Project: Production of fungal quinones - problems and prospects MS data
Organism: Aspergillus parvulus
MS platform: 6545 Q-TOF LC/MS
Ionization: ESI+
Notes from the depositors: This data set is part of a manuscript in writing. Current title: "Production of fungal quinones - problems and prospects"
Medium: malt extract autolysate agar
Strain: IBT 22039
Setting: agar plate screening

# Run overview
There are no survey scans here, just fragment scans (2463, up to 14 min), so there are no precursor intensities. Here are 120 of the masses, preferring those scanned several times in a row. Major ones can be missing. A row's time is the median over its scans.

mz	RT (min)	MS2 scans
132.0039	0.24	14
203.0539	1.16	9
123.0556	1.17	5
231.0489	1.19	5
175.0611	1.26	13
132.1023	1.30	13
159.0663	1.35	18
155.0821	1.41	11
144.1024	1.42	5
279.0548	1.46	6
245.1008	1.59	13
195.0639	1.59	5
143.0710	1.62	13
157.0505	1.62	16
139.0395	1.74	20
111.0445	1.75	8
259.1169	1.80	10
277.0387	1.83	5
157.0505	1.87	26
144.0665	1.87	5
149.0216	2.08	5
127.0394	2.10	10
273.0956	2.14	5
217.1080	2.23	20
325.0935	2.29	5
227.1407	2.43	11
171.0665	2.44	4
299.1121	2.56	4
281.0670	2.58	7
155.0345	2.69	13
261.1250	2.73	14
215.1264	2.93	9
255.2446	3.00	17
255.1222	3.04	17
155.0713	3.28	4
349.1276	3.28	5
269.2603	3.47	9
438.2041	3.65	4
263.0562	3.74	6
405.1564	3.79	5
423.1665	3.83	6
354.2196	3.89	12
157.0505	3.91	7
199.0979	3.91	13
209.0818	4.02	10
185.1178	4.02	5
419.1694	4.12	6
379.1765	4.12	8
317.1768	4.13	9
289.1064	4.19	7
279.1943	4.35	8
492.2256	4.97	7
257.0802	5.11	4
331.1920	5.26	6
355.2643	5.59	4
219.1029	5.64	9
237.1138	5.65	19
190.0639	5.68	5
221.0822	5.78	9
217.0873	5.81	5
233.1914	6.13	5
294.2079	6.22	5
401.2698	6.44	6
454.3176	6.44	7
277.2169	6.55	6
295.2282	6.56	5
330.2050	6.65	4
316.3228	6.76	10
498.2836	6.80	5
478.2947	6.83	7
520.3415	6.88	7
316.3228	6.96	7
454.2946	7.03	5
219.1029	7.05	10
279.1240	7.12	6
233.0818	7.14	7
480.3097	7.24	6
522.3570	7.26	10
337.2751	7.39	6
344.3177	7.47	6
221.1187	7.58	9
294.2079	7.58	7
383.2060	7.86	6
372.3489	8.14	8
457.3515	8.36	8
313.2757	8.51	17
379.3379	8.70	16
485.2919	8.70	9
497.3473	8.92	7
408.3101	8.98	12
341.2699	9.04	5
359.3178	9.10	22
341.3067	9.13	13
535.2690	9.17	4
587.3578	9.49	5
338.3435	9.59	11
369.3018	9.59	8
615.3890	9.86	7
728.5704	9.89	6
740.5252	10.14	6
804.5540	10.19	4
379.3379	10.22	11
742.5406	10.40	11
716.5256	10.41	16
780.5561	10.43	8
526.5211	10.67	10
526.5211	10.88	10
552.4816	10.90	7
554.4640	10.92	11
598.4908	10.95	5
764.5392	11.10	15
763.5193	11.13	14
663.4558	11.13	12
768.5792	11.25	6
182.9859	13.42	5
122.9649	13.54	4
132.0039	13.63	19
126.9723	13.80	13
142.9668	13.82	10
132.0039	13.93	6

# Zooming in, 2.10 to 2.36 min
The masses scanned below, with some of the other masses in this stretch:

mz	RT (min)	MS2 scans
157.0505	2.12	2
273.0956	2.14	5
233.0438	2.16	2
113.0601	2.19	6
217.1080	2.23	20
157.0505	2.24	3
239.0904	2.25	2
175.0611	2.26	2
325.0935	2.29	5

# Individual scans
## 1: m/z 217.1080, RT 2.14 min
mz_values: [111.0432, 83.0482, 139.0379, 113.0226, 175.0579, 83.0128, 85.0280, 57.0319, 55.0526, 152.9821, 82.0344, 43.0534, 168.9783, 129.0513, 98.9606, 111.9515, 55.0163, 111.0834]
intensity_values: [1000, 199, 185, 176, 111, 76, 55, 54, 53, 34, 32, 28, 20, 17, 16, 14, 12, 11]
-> Tentative composition C10H17O5+. Confidence 0.60.
Assigned peaks: 83.0128 C4H3O2+; 83.0482 C5H7O+; 85.0280 C4H5O2+; 111.0432 C6H7O2+; 113.0226 C5H5O3+; 139.0379 C7H7O3+

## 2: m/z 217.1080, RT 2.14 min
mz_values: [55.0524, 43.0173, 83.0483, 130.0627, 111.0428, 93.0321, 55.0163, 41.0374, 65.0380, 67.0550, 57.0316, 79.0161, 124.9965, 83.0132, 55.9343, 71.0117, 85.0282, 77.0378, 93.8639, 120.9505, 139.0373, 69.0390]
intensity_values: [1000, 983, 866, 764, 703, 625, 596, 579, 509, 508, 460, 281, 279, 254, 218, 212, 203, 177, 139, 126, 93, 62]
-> Tentative composition C10H17O5+. This scan alone may not settle the call. Confidence 0.81.
Assigned peaks: 41.0374 C3H5+; 43.0173 C2H3O+; 65.0380 C5H5+; 71.0117 C3H3O2+; 77.0378 C6H5+; 83.0132 C4H3O2+; 83.0483 C5H7O+; 85.0282 C4H5O2+; 93.0321 C6H5O+; 111.0428 C6H7O2+; 139.0373 C7H7O3+

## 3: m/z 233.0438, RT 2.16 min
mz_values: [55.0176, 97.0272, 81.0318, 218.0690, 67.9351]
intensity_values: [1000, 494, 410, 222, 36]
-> [M+H]+ of C5H13O8P; best candidate, uncertain: Xylitol 5-phosphate, O=P(O)(O)OCC(O)C(O)C(O)CO. Confidence 0.53. Class: Organic phosphoric acids and derivatives. This scan alone may not settle the call.
Assigned peaks: 55.0176 C3H3O+; 97.0272 C5H5O2+
Structure candidates for C5H13O8P [M+H]+, most likely first: Xylitol 5-phosphate, O=P(O)(O)OCC(O)C(O)C(O)CO 53%; O=P(O)(O)OC(CO)C(O)C(O)CO 3%; other 44%

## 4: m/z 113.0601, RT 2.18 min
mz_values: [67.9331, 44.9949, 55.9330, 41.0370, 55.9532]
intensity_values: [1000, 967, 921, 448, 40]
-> Ion C6H9O2+, likely [M+H]+ of C6H8O2; structure open. Some main peaks are unassigned, so the spectrum may be mixed.

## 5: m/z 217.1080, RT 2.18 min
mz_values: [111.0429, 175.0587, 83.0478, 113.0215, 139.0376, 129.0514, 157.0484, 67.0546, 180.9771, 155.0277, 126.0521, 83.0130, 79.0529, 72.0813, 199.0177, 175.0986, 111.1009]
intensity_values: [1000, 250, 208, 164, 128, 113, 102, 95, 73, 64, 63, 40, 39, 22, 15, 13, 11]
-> Tentative composition C10H17O5+. Confidence 0.60.
Assigned peaks: 67.0546 C5H7+; 83.0478 C5H7O+; 111.0429 C6H7O2+; 139.0376 C7H7O3+; 157.0484 C7H9O4+ (loss of C3H8O); 175.0587 C7H11O5+ (loss of C3H6)

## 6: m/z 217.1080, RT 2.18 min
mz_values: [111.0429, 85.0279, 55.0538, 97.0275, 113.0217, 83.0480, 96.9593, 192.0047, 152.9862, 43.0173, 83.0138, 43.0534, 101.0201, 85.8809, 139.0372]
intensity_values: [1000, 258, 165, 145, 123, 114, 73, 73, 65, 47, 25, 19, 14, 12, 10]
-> Tentative composition C10H17O5+. Confidence 0.63.
Assigned peaks: 43.0173 C2H3O+; 55.0538 C4H7+; 83.0480 C5H7O+; 85.0279 C4H5O2+; 97.0275 C5H5O2+; 111.0429 C6H7O2+; 113.0217 C5H5O3+

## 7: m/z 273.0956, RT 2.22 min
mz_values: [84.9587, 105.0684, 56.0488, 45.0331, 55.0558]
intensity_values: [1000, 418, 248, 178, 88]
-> Low-mass fragments fit 105.0684 C8H9+, 56.0488 C3H6N+, 45.0331 C2H5O+.

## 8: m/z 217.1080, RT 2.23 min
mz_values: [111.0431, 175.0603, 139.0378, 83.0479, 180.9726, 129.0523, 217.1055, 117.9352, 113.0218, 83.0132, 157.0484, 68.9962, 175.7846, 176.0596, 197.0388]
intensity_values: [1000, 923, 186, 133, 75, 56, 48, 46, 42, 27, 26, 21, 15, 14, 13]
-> Tentative composition C10H17O5+. Confidence 0.60.
Assigned peaks: 83.0479 C5H7O+; 111.0431 C6H7O2+; 113.0218 C5H5O3+; 139.0378 C7H7O3+; 217.1055 precursor

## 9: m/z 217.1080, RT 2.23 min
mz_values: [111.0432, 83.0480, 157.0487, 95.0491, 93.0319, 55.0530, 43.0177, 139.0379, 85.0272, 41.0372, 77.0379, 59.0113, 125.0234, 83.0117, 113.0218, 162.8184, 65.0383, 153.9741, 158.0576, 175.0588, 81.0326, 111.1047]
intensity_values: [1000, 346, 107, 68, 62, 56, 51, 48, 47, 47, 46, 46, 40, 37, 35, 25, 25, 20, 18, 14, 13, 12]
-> Tentative composition C10H17O5+. Confidence 0.80.
Assigned peaks: 43.0177 C2H3O+; 55.0530 C4H7+; 77.0379 C6H5+; 83.0480 C5H7O+; 85.0272 C4H5O2+; 93.0319 C6H5O+; 95.0491 C6H7O+; 111.0432 C6H7O2+; 139.0379 C7H7O3+; 157.0487 C7H9O4+ (loss of C3H8O)

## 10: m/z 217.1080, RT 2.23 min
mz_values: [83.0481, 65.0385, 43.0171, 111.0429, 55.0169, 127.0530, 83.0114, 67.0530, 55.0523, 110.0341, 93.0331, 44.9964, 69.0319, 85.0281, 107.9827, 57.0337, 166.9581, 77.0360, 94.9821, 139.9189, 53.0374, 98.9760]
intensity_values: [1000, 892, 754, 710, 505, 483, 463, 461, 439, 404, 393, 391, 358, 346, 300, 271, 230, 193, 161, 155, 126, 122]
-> Ion C10H17O5+, likely [M+H]+ of C10H16O5; structure open. Confidence 0.90.
Assigned peaks: 43.0171 C2H3O+; 44.9964 CHO2+; 53.0374 C4H5+; 55.0169 C3H3O+; 57.0337 C3H5O+; 65.0385 C5H5+; 67.0530 C5H7+; 83.0114 C4H3O2+; 83.0481 C5H7O+; 85.0281 C4H5O2+; 93.0331 C6H5O+; 111.0429 C6H7O2+; 127.0530 C10H7+
Structure candidates for C10H16O5 [M+H]+, most likely first: CC(C)C(=O)OC1COC2C(O)COC12 11%; other 89%

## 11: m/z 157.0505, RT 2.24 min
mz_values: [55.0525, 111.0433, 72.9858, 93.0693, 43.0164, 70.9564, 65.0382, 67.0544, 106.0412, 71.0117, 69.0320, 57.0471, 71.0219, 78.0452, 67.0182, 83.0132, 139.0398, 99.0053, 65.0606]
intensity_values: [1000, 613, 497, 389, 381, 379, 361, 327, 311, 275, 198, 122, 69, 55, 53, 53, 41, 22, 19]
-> Tentative composition C7H9O4+.

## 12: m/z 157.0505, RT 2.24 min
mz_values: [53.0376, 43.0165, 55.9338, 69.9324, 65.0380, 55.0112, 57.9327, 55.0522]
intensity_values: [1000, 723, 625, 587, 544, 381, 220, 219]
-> Composition C7H9O4+; not identified further.

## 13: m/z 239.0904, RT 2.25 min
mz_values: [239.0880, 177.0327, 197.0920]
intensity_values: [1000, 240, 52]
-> Appears at about the same time as scan 10, and together they fit one molecule, C10H16O5, as [M+H]+ there and [M+Na]+ here. The ion is then C10H16NaO5+.

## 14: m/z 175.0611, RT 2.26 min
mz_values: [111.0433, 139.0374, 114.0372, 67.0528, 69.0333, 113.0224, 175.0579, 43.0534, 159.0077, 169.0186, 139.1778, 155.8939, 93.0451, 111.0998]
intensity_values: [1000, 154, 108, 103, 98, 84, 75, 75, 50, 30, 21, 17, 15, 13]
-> Composition C7H11O5+; not identified further. Confidence 1.00.
Assigned peaks: 43.0534 C3H7+; 67.0528 C5H7+; 69.0333 C4H5O+; 111.0433 C6H7O2+ (loss of CH2O2 + H2O); 113.0224 C5H5O3+ (loss of C2H6O2); 139.0374 C7H7O3+ (loss of 2 H2O); 175.0579 precursor
Structure candidates for C7H10O5 [M+H]+, most likely first: CC1OC(C(=O)O)=CC(O)C1O 8%; shikimic acid, O=C(O)C1=CC(O)C(O)C(O)C1 7%; other 85%

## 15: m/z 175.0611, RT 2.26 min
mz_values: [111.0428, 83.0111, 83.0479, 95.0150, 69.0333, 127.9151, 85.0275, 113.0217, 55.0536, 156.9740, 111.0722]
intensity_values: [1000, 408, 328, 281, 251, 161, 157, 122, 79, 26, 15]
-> Ion C7H11O5+, likely [M+H]+ of C7H10O5; structure open. Confidence 0.89.
Assigned peaks: 55.0536 C4H7+; 69.0333 C4H5O+; 83.0479 C5H7O+ (loss of C2H4O4); 85.0275 C4H5O2+ (loss of C3H6O3); 111.0428 C6H7O2+ (loss of CH2O2 + H2O); 113.0217 C5H5O3+ (loss of C2H6O2)

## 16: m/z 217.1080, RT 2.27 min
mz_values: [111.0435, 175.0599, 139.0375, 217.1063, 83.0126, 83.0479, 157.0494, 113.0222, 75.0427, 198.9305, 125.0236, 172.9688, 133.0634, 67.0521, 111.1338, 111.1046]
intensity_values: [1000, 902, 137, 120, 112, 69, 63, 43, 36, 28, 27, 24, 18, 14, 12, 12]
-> Tentative composition C10H17O5+. Confidence 0.60.
Assigned peaks: 83.0126 C4H3O2+; 83.0479 C5H7O+; 111.0435 C6H7O2+; 113.0222 C5H5O3+; 139.0375 C7H7O3+; 157.0494 C7H9O4+ (loss of C3H8O); 175.0599 C7H11O5+ (loss of C3H6); 217.1063 precursor

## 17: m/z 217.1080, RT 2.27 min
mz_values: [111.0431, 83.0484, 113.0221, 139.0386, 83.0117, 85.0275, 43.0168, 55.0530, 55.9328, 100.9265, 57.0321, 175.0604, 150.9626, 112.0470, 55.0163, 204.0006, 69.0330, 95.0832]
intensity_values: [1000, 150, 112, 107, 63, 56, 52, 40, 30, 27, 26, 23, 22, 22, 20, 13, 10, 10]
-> Tentative composition C10H17O5+. Confidence 0.60.
Assigned peaks: 43.0168 C2H3O+; 83.0117 C4H3O2+; 83.0484 C5H7O+; 85.0275 C4H5O2+; 111.0431 C6H7O2+; 113.0221 C5H5O3+; 139.0386 C7H7O3+

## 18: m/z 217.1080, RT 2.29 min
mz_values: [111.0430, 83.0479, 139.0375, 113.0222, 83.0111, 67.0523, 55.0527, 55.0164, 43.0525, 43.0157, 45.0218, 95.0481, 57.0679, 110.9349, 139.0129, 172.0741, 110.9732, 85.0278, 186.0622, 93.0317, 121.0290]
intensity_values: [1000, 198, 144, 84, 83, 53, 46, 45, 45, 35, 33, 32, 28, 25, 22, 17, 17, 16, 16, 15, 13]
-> Tentative composition C10H17O5+. Confidence 0.80.
Assigned peaks: 83.0479 C5H7O+; 111.0430 C6H7O2+; 113.0222 C5H5O3+; 139.0375 C7H7O3+

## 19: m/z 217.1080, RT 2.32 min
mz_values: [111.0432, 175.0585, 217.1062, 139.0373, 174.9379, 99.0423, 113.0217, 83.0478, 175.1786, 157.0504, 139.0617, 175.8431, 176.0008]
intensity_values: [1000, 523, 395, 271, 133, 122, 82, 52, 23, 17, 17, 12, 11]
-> Tentative composition C10H17O5+. Confidence 0.60.
Assigned peaks: 83.0478 C5H7O+; 111.0432 C6H7O2+; 113.0217 C5H5O3+; 139.0373 C7H7O3+; 175.0585 C7H11O5+ (loss of C3H6); 217.1062 precursor

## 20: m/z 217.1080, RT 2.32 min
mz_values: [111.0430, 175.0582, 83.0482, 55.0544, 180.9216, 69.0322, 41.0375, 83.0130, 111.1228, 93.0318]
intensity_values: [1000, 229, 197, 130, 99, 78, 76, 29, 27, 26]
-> Tentative composition C10H17O5+. Confidence 0.60.
Assigned peaks: 41.0375 C3H5+; 55.0544 C4H7+; 69.0322 C4H5O+; 83.0482 C5H7O+; 111.0430 C6H7O2+; 175.0582 C7H11O5+ (loss of C3H6)

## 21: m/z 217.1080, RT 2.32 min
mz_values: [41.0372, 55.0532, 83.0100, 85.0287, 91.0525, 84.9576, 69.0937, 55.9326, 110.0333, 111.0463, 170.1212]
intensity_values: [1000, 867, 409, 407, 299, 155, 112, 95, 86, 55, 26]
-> Composition C10H17O5+; not identified further. This scan alone may not settle the call.

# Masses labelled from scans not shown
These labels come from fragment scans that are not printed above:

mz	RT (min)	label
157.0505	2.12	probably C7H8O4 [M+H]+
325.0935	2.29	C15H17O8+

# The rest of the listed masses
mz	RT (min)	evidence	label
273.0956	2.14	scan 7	unassigned
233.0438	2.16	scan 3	tentatively Xylitol 5-phosphate, C5H13O8P [M+H]+
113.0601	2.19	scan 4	probably C6H8O2 [M+H]+ (the spectrum may be mixed)
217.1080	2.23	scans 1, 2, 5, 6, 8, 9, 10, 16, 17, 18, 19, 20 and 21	probably C10H16O5 [M+H]+
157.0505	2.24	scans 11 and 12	tentatively C7H9O4+
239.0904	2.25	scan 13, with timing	probably [M+Na]+ of the molecule that gives 217.1080 (C10H16O5)
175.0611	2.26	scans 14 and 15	probably C7H10O5 [M+H]+

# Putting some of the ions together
- At 2.23 min, 2 masses probably come from one molecule, C10H16O5: 217.1080 [M+H]+ and 239.0904 [M+Na]+.